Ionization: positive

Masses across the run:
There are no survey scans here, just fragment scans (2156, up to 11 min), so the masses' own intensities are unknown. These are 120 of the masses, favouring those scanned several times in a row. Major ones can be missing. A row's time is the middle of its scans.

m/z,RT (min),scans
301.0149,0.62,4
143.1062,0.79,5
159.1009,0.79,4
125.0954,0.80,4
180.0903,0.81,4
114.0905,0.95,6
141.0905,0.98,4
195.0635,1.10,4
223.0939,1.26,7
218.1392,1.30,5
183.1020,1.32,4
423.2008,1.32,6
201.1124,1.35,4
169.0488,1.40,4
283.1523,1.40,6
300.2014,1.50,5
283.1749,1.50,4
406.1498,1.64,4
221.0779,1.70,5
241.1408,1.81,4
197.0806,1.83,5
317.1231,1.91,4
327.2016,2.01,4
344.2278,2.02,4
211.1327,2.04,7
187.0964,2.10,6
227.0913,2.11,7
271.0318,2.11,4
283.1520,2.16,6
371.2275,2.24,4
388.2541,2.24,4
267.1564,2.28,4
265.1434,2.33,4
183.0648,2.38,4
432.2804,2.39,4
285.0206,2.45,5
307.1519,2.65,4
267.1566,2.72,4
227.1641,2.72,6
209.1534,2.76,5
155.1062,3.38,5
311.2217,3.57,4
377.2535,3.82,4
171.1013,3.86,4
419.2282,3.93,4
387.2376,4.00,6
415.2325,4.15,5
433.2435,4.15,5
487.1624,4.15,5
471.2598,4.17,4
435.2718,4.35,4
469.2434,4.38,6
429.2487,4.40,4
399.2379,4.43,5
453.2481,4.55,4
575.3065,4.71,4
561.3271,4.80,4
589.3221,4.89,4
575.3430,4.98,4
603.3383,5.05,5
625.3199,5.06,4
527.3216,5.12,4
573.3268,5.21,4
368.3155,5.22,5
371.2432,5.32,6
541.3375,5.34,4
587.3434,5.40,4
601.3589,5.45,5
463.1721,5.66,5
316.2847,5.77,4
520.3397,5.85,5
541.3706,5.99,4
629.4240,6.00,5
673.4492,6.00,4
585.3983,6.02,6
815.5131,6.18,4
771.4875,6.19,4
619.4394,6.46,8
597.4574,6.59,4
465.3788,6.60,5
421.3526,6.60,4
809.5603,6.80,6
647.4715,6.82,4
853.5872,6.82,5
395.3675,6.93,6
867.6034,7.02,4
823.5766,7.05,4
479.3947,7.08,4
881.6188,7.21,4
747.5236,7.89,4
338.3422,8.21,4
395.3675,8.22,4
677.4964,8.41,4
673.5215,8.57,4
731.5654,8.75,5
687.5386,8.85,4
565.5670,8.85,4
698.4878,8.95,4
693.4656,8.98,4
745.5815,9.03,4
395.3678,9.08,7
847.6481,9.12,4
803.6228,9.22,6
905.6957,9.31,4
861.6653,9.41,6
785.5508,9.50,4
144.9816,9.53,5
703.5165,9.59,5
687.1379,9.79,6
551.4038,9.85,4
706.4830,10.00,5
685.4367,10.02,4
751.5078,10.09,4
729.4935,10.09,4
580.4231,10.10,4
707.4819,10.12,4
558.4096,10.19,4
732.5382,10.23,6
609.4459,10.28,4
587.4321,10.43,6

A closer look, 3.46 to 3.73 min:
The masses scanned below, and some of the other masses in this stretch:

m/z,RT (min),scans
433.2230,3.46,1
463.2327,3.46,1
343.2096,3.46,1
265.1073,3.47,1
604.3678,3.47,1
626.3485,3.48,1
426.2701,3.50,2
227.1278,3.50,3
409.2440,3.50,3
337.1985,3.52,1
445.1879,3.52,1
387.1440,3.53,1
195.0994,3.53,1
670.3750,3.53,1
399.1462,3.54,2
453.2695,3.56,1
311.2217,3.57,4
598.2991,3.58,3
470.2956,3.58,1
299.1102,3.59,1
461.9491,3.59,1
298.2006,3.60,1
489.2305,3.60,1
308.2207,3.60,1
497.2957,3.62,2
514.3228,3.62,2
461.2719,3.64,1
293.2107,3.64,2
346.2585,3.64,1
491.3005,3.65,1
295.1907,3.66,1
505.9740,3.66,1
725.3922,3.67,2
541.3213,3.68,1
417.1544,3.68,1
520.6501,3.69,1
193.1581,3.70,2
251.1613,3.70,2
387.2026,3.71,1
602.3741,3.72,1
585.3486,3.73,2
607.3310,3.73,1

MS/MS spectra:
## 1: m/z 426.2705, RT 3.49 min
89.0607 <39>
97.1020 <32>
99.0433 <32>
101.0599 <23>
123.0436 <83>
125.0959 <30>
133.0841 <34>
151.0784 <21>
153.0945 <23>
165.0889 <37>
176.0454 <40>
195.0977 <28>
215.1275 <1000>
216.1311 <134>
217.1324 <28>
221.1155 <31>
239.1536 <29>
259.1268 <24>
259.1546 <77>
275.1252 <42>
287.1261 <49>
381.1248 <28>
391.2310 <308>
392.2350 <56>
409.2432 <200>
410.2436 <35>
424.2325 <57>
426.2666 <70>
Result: Ion C19H40NO9+, likely [M+NH4]+ of C19H36O9; structure open.
Candidates for C19H36O9 [M+NH4]+, with the chance of each: O=C(O)CCCCCCCC(=O)OCCOCCOCCOCCOCCO (in silico) (0.19); not listed (0.81)
Peak formulas, by exact mass: 123.0436: C7H7O2+; 215.1275: C11H19O4+; 391.2310: C19H35O8+ loss of H2O + NH3; 409.2432: C19H37O9+ loss of NH3; 426.2666: precursor

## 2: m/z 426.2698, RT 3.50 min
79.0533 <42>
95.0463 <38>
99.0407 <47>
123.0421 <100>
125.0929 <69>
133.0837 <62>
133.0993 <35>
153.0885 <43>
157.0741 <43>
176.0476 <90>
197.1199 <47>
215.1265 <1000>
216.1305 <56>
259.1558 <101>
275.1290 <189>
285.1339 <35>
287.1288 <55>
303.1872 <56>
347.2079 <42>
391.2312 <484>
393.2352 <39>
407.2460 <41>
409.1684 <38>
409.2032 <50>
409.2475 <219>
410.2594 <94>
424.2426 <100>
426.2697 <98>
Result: Ion C19H40NO9+, likely [M+NH4]+ of C19H36O9; structure open. A better scan would help confirm this.
Candidates for C19H36O9 [M+NH4]+, with the chance of each: O=C(O)CCCCCCCC(=O)OCCOCCOCCOCCOCCO (in silico) (0.17); not listed (0.83)
Peak formulas, by exact mass: 79.0533: C6H7+; 215.1265: C11H19O4+; 391.2312: C19H35O8+ loss of H2O + NH3; 426.2697: precursor

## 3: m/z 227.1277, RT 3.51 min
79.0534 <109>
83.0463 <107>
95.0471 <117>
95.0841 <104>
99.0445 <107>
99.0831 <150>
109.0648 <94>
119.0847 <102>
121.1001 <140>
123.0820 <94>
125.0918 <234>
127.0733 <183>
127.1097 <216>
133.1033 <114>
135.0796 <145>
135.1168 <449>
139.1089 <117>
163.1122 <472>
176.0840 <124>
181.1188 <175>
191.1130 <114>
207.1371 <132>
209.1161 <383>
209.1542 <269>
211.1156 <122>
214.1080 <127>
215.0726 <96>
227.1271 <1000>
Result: Composition C12H19O4+; not identified further.

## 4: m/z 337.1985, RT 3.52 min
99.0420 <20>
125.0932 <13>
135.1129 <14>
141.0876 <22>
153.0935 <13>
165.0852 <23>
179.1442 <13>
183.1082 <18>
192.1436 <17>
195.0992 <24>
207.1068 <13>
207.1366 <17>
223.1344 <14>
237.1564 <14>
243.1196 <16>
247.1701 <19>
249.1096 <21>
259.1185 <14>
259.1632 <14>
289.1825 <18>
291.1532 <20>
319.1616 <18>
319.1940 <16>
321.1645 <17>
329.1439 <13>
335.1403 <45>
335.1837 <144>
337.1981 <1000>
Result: Tentative composition C17H30NaO5+.

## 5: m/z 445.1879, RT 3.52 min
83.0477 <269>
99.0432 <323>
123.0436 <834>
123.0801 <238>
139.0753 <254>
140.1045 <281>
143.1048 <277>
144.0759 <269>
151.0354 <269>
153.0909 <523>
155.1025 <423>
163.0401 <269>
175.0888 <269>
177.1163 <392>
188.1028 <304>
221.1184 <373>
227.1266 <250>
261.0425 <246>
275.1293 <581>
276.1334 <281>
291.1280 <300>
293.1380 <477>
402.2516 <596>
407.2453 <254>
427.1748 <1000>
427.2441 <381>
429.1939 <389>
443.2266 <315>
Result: Losses from the precursor: H2O to 427.1748. Small ions: 153.0909 C9H13O2+, 144.0759 C5H10N3O2+, 139.0753 C8H11O2+, 123.0801 C8H11O+, 123.0436 C7H7O2+. No formula scored well. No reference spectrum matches.

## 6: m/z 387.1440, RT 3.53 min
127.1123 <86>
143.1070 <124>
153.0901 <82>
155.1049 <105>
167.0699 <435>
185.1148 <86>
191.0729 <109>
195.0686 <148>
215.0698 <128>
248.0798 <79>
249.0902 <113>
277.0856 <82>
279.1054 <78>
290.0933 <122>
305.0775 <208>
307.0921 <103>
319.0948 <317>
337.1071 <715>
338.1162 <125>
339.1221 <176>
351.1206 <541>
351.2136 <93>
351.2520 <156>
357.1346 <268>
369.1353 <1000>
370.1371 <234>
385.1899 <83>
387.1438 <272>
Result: Tentative composition C21H23O7+. A better scan would help confirm this.
Peak formulas, by exact mass: 127.1123: C8H15O+; 143.1070: C8H15O2+; 153.0901: C9H13O2+; 167.0699: C9H11O3+; 215.0698: C13H11O3+ loss of C8H12O4; 249.0902: C17H13O2+ loss of C4H10O5; 277.0856: C18H13O3+; 290.0933: C19H14O3+•; 319.0948: C20H15O4+; 337.1071: C20H17O5+; 339.1221: C20H19O5+ loss of CH4O2; 351.1206: C21H19O5+ loss of 2 H2O; 387.1438: precursor

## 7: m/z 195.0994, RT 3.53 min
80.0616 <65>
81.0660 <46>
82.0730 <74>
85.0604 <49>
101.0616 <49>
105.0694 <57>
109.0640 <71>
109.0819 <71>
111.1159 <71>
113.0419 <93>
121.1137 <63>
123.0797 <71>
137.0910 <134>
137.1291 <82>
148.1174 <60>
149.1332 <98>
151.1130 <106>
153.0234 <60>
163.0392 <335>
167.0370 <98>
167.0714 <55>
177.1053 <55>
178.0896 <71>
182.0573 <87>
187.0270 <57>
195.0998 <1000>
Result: Tentative composition C9H16NaO3+. A better scan would help confirm this.

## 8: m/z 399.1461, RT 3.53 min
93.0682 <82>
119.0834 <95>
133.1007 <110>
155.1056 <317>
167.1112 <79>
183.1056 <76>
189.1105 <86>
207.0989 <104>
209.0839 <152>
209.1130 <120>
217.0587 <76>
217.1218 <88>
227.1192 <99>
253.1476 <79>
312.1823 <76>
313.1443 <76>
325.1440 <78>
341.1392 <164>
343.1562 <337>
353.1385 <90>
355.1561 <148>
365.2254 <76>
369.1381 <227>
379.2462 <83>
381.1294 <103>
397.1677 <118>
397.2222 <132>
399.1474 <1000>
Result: Tentatively Finafloxacin, N#Cc1c(N2CC3NCCOC3C2)c(F)cc2c(=O)c(C(=O)O)cn(C3CC3)c12 (C20H19FN4O4, [M+H]+).

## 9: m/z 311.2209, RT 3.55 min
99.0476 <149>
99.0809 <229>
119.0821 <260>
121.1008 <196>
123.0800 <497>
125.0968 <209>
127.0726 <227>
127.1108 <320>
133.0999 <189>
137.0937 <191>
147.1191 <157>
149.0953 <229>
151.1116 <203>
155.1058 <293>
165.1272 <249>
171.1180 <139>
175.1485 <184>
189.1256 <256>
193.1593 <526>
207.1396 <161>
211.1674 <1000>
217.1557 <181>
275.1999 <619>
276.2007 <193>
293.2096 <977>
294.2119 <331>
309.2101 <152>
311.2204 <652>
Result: Composition C18H31O4+; not identified further.

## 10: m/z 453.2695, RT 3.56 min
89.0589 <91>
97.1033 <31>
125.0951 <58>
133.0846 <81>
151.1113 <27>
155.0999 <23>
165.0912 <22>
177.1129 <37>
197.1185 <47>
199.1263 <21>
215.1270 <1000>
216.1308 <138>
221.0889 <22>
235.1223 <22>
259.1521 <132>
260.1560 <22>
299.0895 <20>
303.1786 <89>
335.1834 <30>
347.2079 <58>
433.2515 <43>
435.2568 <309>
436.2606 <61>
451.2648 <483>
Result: Ion C21H41O10+, likely [M+H]+ of C21H40O10; structure open.
Candidates for C21H40O10 [M+H]+, with the chance of each: O=C(O)CCCCCCCC(=O)OCCOCCOCCOCCOCCOCCO (in silico) (0.20); not listed (0.80)
Peak formulas, by exact mass: 89.0589: C4H9O2+; 125.0951: C8H13O+; 133.0846: C6H13O3+; 215.1270: C11H19O4+; 259.1521: C13H23O5+ loss of C8H18O5; 303.1786: C15H27O6+ loss of C6H14O4; 435.2568: C21H39O9+ loss of H2O

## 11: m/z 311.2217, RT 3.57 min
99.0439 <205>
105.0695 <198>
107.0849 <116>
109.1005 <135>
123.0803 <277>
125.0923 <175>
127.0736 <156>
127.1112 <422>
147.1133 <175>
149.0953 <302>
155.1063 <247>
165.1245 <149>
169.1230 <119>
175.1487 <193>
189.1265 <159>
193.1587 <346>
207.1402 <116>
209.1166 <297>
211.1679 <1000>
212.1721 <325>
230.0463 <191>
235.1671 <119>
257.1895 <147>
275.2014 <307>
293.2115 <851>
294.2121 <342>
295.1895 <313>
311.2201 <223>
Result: Composition C18H31O4+; not identified further.
Peak formulas, by exact mass: 99.0439: C5H7O2+; 105.0695: C8H9+; 107.0849: C8H11+; 109.1005: C8H13+; 123.0803: C8H11O+ loss of C10H20O3; 127.1112: C8H15O+ loss of C10H16O3; 149.0953: C10H13O+ loss of C8H18O3; 155.1063: C9H15O2+ loss of C9H16O2; 193.1587: C13H21O+ loss of C5H10O3; 209.1166: C12H17O3+ loss of C6H14O; 211.1679: C13H23O2+ loss of C5H8O2; 257.1895: C18H25O+ loss of 3 H2O; 293.2115: C18H29O3+ loss of H2O; 295.1895: C17H27O4+ loss of CH4; 311.2201: precursor

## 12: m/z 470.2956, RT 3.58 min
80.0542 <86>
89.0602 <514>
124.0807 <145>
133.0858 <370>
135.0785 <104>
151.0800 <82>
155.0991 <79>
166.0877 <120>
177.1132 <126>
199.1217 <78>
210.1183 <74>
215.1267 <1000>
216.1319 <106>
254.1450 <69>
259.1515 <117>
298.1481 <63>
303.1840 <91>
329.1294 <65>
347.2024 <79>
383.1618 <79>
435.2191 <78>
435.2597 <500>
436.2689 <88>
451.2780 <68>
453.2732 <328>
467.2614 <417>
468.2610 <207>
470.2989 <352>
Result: Elutes with scan 10, and the two masses fit one molecule, C21H40O10, as [M+H]+ there and [M+NH4]+ here. So this ion is probably C21H44NO10+.

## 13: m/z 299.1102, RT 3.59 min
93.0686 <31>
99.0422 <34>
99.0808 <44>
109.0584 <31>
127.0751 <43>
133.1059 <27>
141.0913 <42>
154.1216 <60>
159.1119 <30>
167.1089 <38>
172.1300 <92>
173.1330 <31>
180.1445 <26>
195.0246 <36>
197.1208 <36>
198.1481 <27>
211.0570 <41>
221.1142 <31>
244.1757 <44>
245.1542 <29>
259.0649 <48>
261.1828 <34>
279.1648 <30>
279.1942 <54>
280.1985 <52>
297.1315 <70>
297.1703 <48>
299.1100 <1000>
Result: Tentative composition C12H20NaO7+. A better scan would help confirm this.

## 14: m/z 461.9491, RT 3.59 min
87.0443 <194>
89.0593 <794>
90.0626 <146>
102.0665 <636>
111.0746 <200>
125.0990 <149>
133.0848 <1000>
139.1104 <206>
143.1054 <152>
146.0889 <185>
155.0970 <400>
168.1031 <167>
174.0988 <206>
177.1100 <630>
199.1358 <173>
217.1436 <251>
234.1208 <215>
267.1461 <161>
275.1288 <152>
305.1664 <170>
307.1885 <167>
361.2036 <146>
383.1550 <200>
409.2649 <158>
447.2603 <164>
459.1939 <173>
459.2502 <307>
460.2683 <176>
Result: Small ions: 89.0593 C4H9O2+, 87.0443 C4H7O2+. Often a marker: 89.0593 (polyethylene glycol unit); isomers are possible. No formula scored well. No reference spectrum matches.

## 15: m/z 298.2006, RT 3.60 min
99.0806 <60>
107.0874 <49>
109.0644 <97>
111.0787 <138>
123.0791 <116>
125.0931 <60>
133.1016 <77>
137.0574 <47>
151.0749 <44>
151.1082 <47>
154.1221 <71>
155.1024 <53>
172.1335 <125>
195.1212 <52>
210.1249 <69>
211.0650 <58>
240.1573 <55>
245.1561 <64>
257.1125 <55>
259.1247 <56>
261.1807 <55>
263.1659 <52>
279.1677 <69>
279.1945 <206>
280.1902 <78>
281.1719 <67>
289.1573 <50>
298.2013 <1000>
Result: Tentative composition C16H28NO4+.

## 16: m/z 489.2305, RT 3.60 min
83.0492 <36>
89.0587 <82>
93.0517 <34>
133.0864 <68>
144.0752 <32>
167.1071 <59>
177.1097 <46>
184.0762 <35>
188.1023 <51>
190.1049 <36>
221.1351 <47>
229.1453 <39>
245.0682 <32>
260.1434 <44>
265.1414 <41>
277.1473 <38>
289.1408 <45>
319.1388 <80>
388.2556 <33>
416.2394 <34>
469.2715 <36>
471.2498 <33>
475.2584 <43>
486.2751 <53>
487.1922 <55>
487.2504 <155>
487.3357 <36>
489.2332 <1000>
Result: Small ions: 89.0587 C4H9O2+, 83.0492 C5H7O+. Often a marker: 89.0587 (polyethylene glycol unit); isomers are possible. No formula scored well. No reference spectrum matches.

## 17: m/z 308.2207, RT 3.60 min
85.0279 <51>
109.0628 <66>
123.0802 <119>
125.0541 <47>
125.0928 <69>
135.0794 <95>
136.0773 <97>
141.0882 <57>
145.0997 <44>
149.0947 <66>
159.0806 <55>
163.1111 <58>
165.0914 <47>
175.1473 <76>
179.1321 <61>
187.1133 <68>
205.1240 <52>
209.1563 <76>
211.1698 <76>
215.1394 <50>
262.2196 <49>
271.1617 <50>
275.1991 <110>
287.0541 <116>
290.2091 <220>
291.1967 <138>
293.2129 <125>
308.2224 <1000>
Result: Composition C18H30NO3+; not identified further. A better scan would help confirm this.

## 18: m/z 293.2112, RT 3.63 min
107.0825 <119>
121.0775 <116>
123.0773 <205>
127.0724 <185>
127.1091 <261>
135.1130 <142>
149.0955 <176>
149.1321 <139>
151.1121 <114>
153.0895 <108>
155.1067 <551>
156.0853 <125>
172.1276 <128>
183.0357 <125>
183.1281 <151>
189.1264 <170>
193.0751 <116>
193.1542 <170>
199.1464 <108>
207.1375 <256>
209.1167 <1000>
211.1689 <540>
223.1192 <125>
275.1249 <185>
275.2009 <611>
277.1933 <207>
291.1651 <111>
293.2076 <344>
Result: Composition C18H29O3+; not identified further.
Peak formulas, by exact mass: 149.0955: C10H13O+ loss of C8H16O2; 149.1321: C11H17+ loss of C7H12O3; 151.1121: C10H15O+ loss of C8H14O2; 155.1067: C9H15O2+ loss of C9H14O; 189.1264: C13H17O+ loss of C5H12O2; 207.1375: C13H19O2+ loss of C5H10O; 209.1167: C12H17O3+ loss of C6H12; 211.1689: C13H23O2+ loss of C5H6O; 275.2009: C18H27O2+ loss of H2O; 293.2076: precursor

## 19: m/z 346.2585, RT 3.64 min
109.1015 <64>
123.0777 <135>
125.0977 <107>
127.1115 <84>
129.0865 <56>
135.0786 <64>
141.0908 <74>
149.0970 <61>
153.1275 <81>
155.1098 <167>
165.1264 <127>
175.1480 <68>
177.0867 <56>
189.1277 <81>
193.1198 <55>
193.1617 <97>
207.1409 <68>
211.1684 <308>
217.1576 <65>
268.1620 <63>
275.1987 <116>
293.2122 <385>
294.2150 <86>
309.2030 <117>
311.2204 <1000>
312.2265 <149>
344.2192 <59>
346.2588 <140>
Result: Ion C18H36NO5+, likely [M+NH4]+ of C18H32O5; structure open.
Peak formulas, by exact mass: 109.1015: C8H13+; 127.1115: C8H15O+; 141.0908: C8H13O2+; 153.1275: C10H17O+ loss of C8H19NO4; 165.1264: C11H17O+; 175.1480: C13H19+; 189.1277: C13H17O+; 211.1684: C13H23O2+ loss of C5H13NO3; 217.1576: C15H21O+; 275.1987: C18H27O2+; 311.2204: C18H31O4+ loss of H2O + NH3; 346.2588: precursor

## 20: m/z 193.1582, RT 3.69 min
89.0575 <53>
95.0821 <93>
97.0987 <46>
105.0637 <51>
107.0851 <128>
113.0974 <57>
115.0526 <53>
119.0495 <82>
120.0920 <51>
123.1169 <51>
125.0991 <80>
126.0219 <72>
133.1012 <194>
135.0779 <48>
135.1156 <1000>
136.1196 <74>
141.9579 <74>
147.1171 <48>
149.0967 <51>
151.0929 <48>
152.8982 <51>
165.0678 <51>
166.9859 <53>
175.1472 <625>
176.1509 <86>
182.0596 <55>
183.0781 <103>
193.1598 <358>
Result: Composition C13H21O+; not identified further.
Candidates for C13H20O [M+H]+, with the chance of each: Ionone, CC(=O)C=CC1C(C)=CCCC1(C)C (0.44); 1-(3-methyl-6-prop-1-en-2-ylcyclohex-2-en-1-yl)propan-2-one, C=C(C)C1CCC(C)=CC1CC(C)=O (0.05); not listed (0.51)
Peak formulas, by exact mass: 107.0851: C8H11+ loss of C5H10O; 123.1169: C9H15+ loss of C4H6O; 133.1012: C10H13+ loss of C3H8O; 135.1156: C10H15+ loss of C3H6O; 147.1171: C11H15+ loss of C2H6O; 175.1472: C13H19+ loss of H2O; 193.1598: precursor

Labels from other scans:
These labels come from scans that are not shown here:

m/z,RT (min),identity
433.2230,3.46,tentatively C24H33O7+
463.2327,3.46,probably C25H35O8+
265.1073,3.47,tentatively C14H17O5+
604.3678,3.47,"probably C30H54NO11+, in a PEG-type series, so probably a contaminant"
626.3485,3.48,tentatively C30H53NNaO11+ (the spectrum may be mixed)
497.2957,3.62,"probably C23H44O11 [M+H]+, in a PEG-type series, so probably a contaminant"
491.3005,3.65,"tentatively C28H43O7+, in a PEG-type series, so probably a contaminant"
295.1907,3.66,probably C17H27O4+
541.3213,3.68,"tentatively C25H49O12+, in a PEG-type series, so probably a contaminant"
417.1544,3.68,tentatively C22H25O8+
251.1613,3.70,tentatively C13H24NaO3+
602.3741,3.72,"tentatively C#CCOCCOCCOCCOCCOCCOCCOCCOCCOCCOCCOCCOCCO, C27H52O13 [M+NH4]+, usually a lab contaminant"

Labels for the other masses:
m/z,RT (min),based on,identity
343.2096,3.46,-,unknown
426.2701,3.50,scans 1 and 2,"probably C19H36O9 [M+NH4]+, in a PEG-type series, so probably a contaminant"
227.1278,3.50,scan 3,probably C12H19O4+
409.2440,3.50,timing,"probably [M+H]+ of the molecule that gives 426.2701 (C19H36O9), in a PEG-type series, so probably a contaminant"
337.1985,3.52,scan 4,tentatively C17H30NaO5+
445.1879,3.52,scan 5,unknown
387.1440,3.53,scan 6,tentatively C21H23O7+
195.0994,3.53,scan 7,tentatively C9H16NaO3+
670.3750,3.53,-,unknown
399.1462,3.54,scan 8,"tentatively Finafloxacin, C20H19FN4O4 [M+H]+"
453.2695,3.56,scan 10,"probably C21H40O10 [M+H]+, in a PEG-type series, so probably a contaminant"
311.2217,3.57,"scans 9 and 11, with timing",probably [M+H-H2O]+ of the molecule that gives 346.2585 (C18H32O5)
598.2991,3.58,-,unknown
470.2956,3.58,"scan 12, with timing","probably [M+NH4]+ of the molecule that gives 453.2695 (C21H40O10), in a PEG-type series, so probably a contaminant"
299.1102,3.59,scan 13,tentatively C12H20NaO7+
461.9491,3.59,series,"probably an ethoxylated polymer, one of a series with steps of C2H4O"
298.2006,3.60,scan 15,tentatively C16H28NO4+
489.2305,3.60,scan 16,unknown
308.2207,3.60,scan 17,probably C18H30NO3+
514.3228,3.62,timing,"probably [M+NH4]+ of the molecule that gives 497.2957 (C23H44O11), in a PEG-type series, so probably a contaminant"
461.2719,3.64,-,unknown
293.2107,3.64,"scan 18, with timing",probably [M+H-2H2O]+ of the molecule that gives 346.2585 (C18H32O5)
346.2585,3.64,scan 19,probably C18H32O5 [M+NH4]+
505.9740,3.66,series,"probably an ethoxylated polymer, one of a series with steps of C2H4O"
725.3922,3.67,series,"probably an ethoxylated polymer, one of a series with steps of C2H4O"
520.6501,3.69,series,"probably an ethoxylated polymer, one of a series with steps of C2H4O"
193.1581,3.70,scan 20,C13H21O+
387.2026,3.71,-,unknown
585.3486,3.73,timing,"probably [M+H]+ of the molecule that gives 602.3741 (tentatively C#CCOCCOCCOCCOCCOCCOCCOCCOCCOCCOCCOCCOCCO), usually a lab contaminant"
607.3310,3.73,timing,"probably [M+Na]+ of the molecule that gives 602.3741 (tentatively C#CCOCCOCCOCCOCCOCCOCCOCCOCCOCCOCCOCCOCCO), usually a lab contaminant"

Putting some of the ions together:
- At 3.50 min, 2 masses probably come from one molecule, C19H36O9, in a PEG-type series, so probably a contaminant: 426.2701 [M+NH4]+ and 409.2440 [M+H]+.
- At 3.56 min, 2 masses probably come from one molecule, C21H40O10, in a PEG-type series, so probably a contaminant: 453.2695 [M+H]+ and 470.2956 [M+NH4]+.
- At 3.62 min, 2 masses probably come from one molecule, C23H44O11, in a PEG-type series, so probably a contaminant: 497.2957 [M+H]+ and 514.3228 [M+NH4]+.
- At 3.64 min, 3 masses probably come from one molecule, C18H32O5: 346.2585 [M+NH4]+, 311.2217 [M+H-H2O]+ and 293.2107 [M+H-2H2O]+.
- At 3.72 min, 3 masses probably come from one molecule, tentatively C#CCOCCOCCOCCOCCOCCOCCOCCOCCOCCOCCOCCOCCO (C27H52O13), usually a lab contaminant: 602.3741 [M+NH4]+, 585.3486 [M+H]+ and 607.3310 [M+Na]+.